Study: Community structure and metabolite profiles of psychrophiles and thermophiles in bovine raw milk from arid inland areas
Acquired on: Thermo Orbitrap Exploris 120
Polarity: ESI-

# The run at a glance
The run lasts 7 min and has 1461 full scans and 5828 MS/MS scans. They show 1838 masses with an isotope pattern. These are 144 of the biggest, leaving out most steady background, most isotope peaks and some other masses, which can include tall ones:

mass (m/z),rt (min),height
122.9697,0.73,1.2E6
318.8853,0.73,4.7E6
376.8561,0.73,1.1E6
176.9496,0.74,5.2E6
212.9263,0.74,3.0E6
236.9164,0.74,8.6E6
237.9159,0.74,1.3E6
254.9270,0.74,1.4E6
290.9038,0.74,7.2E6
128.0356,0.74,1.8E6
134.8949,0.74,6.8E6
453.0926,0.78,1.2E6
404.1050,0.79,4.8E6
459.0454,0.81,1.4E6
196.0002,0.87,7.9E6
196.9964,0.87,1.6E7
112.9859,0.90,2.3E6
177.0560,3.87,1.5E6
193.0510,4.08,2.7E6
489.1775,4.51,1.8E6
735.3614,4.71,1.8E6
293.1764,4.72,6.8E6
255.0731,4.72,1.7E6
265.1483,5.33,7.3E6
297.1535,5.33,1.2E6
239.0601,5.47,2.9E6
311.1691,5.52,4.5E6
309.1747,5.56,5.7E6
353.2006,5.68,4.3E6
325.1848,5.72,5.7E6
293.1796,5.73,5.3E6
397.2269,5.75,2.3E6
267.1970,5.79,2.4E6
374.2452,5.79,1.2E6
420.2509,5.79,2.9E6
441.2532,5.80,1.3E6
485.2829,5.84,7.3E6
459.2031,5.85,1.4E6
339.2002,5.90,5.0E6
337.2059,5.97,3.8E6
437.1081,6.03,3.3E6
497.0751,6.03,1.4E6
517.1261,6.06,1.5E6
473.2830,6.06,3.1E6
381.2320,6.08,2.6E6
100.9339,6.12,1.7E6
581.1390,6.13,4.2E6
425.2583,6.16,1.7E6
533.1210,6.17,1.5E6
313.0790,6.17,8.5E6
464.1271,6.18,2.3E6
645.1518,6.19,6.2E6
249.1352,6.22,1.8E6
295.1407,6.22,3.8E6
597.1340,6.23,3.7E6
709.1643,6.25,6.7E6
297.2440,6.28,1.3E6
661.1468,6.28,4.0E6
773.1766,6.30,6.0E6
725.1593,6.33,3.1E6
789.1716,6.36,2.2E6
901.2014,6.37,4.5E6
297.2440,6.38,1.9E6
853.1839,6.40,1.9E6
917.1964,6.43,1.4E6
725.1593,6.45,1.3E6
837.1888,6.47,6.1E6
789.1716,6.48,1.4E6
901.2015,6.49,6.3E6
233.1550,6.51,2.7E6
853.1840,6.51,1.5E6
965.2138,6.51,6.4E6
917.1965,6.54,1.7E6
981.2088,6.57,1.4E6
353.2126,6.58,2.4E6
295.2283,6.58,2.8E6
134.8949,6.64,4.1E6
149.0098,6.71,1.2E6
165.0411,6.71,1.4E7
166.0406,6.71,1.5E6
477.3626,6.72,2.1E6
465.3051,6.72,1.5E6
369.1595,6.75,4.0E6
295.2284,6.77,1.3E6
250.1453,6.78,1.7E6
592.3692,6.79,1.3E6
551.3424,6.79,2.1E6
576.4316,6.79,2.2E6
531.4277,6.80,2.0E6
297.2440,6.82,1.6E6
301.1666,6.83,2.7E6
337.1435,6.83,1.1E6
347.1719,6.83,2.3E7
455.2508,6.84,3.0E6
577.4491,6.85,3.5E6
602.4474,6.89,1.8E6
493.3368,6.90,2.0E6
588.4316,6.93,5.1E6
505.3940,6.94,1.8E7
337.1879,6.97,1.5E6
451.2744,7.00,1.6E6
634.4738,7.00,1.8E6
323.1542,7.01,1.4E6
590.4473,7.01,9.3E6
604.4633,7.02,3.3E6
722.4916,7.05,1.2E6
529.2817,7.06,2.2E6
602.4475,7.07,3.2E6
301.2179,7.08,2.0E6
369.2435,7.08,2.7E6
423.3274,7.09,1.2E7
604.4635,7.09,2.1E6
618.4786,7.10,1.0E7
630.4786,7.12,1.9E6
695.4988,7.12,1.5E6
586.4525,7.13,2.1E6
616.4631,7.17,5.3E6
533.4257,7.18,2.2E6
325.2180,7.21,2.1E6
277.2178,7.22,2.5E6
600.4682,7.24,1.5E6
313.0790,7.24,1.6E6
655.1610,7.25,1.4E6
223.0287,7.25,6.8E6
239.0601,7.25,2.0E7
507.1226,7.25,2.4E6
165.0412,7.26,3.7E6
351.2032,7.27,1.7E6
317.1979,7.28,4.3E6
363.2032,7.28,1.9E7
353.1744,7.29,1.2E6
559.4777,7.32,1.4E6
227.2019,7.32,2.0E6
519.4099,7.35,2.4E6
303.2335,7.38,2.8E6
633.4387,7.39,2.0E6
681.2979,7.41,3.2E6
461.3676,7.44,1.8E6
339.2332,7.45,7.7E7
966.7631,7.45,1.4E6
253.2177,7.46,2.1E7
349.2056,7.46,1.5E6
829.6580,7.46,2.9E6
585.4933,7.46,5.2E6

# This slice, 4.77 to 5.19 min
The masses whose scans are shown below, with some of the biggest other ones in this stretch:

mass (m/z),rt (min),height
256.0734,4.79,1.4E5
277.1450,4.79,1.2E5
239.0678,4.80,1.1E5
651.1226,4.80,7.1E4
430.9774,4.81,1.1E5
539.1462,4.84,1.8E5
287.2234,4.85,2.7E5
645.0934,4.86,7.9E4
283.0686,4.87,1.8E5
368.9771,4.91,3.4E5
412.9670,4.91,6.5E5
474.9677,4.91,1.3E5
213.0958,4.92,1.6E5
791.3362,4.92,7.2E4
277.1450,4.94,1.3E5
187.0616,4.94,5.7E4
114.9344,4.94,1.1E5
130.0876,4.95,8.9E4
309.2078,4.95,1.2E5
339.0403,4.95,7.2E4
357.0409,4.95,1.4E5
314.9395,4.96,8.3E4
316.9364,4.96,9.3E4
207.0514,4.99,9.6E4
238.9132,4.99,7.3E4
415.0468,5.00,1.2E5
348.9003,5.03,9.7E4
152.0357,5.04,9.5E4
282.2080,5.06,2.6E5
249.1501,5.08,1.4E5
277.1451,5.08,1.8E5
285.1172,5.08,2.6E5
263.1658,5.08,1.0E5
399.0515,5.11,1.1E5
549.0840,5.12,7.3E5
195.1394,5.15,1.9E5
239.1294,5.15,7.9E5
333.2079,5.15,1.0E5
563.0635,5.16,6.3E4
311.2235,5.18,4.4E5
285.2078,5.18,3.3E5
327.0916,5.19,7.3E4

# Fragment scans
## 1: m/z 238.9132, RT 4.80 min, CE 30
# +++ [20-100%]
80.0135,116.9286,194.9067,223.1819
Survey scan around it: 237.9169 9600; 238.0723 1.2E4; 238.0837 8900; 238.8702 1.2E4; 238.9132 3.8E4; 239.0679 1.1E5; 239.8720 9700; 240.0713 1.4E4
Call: Likely inorganic or metal-containing ion. (p = 0.65) The spectrum may be mixed.

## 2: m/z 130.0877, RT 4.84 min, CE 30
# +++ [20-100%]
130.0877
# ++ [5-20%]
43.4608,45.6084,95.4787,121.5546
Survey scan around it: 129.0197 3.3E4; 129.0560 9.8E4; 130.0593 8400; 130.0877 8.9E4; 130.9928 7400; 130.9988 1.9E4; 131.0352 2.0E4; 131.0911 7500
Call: The ion is C6H12NO2-. A better scan would help confirm this.

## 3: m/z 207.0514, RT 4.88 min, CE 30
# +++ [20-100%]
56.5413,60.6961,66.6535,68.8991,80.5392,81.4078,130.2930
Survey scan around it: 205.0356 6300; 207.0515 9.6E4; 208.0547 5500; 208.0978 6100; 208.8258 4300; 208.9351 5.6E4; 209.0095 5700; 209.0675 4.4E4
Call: The ion is C7H11O7-. A better scan would help confirm this. Much of the strong signal is not assigned to this ion.

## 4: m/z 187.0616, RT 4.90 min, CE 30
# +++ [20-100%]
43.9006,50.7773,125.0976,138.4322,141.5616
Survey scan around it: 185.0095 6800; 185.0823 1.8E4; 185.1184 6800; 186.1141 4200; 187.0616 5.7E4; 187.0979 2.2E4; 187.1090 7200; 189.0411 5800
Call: Ion formula probably C8H11O5-. A better scan would help confirm this. Much of the strong signal is not assigned to this ion.

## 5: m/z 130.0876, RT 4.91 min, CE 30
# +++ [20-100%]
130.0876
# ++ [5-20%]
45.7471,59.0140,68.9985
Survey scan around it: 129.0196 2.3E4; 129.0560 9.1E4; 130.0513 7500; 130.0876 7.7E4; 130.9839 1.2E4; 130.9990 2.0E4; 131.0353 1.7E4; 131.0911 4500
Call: Likely formula C6H13NO2 ([M-H]-, ion C6H12NO2-). A better scan would help confirm this. (p = 0.74).
Peak formulas, by exact mass: 130.0876 C6H12NO2- (precursor); 68.9985 C3HO2-; 59.0140 C2H3O2- loss of C4H9N

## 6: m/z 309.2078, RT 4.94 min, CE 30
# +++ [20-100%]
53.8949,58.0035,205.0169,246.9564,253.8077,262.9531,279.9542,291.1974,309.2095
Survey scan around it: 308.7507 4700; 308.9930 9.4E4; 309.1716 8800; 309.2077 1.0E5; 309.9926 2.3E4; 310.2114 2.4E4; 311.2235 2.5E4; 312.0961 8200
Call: Ion formula probably C18H29O4-. Much of the strong signal is not assigned to this ion. The spectrum may be mixed.

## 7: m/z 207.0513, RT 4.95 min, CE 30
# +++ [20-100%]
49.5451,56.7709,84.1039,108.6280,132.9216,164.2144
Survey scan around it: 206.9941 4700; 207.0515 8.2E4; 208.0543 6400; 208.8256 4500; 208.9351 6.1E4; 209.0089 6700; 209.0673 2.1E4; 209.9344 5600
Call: Ion formula probably C7H11O7-. Much of the strong signal is not assigned to this ion.

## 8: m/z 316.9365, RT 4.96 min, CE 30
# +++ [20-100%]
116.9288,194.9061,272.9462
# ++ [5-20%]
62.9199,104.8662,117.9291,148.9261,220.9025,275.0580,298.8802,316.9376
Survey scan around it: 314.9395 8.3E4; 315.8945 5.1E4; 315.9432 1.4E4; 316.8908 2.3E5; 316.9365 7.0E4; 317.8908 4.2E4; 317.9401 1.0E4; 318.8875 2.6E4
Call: Likely inorganic or metal-containing ion. (p = 0.80) The spectrum may be mixed.

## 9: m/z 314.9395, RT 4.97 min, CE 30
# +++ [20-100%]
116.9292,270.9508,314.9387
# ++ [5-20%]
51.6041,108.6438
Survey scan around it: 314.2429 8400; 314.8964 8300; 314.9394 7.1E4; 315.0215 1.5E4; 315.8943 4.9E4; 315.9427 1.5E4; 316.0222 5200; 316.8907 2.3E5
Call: Ion formula probably C13H6Cl3O3-. (p = 0.67).
Peak formulas, by exact mass: 314.9387 C13H6Cl3O3- (precursor); 270.9508 C12H6Cl3O- loss of CO2
Ranked candidates for C13H7Cl3O3 [M-H]-: 3-[5-(2,4,6-trichlorophenyl)furan-2-yl]prop-2-enoic acid, O=C(O)C=Cc1ccc(-c2c(Cl)cc(Cl)cc2Cl)o1 8%; 3-chloro-4-(2,3-dichlorophenoxy)benzoic acid, O=C(O)c1ccc(Oc2cccc(Cl)c2Cl)c(Cl)c1 7%; 3-[5-(2,4,5-trichlorophenyl)furan-2-yl]prop-2-enoic acid, O=C(O)C=Cc1ccc(-c2cc(Cl)c(Cl)cc2Cl)o1 4%; none of these 81%

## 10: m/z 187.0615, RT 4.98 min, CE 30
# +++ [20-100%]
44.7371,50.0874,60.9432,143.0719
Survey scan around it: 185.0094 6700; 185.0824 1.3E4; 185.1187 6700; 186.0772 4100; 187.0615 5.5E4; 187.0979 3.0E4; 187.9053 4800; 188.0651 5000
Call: The ion is C8H11O5-. A better scan would help confirm this. Much of the strong signal is not assigned to this ion.

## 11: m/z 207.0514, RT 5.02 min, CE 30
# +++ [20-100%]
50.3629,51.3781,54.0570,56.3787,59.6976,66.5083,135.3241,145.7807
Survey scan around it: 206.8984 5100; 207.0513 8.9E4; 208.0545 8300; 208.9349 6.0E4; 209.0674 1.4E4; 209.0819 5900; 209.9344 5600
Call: The ion is C7H11O7-. A better scan would help confirm this. Much of the strong signal is not assigned to this ion.

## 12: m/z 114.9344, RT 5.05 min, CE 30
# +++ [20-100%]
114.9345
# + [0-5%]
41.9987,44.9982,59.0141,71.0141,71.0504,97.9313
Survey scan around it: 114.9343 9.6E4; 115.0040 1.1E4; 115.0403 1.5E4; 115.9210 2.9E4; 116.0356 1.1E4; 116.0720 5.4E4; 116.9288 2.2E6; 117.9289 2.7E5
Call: No annotation.

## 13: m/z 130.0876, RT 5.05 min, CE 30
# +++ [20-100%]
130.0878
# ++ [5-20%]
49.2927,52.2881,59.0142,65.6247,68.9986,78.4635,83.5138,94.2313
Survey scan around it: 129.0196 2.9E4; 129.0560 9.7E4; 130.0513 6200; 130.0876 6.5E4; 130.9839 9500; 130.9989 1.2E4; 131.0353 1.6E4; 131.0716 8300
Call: The ion is C6H12NO2-. A better scan would help confirm this.

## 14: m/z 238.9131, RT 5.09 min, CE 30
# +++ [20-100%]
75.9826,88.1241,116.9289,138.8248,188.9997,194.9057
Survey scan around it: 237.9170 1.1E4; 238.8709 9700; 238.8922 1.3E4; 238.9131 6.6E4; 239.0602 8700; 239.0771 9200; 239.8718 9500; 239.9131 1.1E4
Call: Likely inorganic or metal-containing ion. (p = 0.65)

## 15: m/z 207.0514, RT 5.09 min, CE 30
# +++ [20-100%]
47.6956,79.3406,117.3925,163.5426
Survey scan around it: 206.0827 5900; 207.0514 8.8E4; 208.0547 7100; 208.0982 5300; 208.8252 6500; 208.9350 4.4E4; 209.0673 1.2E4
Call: The ion is C7H11O7-. A better scan would help confirm this. Much of the strong signal is not assigned to this ion.

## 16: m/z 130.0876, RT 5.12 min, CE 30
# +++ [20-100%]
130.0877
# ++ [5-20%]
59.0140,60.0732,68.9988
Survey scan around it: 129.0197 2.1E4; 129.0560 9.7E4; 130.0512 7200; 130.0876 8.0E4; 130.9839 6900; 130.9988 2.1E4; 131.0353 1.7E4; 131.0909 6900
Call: Likely formula C6H13NO2 ([M-H]-, ion C6H12NO2-). (p = 0.83).
Peak formulas, by exact mass: 130.0877 C6H12NO2- (precursor); 68.9988 C3HO2-; 59.0140 C2H3O2- loss of C4H9N
Ranked candidates for C6H13NO2 [M-H]-: beta-Homovaline, CC(C)C(N)CC(=O)O 15%; 3-Aminocaproic acid, CCCC(N)CC(=O)O 3%; none of these 82%

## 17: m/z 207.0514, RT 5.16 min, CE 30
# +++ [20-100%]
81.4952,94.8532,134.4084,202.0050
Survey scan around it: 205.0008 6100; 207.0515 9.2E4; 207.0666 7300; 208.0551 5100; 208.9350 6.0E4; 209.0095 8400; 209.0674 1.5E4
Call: The ion is C7H11O7-. A better scan would help confirm this. Much of the strong signal is not assigned to this ion.

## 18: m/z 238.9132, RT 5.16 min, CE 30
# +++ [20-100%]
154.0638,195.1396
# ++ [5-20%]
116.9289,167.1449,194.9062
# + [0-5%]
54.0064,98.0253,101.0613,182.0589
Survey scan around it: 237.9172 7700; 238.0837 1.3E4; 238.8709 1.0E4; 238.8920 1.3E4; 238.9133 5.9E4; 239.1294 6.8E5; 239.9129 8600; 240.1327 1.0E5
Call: Likely inorganic or metal-containing ion. A better scan would help confirm this. (p = 0.78) The spectrum may be mixed.

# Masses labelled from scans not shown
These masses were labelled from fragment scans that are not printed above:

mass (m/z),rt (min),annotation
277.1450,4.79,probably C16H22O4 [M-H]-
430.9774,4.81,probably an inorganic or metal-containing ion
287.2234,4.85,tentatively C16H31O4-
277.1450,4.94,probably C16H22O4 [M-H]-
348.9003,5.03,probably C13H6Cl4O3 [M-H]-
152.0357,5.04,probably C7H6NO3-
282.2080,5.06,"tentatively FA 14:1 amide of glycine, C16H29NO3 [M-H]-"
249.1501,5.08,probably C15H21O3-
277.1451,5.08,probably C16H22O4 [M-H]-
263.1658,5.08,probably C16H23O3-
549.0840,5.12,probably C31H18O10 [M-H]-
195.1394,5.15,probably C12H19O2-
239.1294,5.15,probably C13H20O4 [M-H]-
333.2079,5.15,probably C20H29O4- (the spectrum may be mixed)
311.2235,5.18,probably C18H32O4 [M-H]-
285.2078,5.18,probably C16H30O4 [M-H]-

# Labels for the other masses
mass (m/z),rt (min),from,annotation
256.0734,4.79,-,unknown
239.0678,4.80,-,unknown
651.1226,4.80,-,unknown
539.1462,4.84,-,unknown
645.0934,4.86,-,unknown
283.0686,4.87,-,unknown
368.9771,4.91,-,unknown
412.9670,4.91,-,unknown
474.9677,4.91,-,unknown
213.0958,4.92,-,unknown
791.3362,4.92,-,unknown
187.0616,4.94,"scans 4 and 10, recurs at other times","tentatively C8H11O5- (the spectrum may be mixed) (perhaps background, or a peak's tail)"
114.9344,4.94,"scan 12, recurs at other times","unknown (perhaps background, or a peak's tail)"
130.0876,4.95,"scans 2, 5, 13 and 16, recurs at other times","probably C6H13NO2 [M-H]- (perhaps background, or a peak's tail)"
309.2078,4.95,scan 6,tentatively C18H29O4- (the spectrum may be mixed)
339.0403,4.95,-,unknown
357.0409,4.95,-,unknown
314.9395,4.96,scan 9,tentatively C13H6Cl3O3-
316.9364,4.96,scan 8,probably an inorganic or metal-containing ion
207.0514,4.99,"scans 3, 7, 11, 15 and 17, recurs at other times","probably C7H11O7- (the spectrum may be mixed) (perhaps background, or a peak's tail)"
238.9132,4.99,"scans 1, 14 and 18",probably an inorganic or metal-containing ion
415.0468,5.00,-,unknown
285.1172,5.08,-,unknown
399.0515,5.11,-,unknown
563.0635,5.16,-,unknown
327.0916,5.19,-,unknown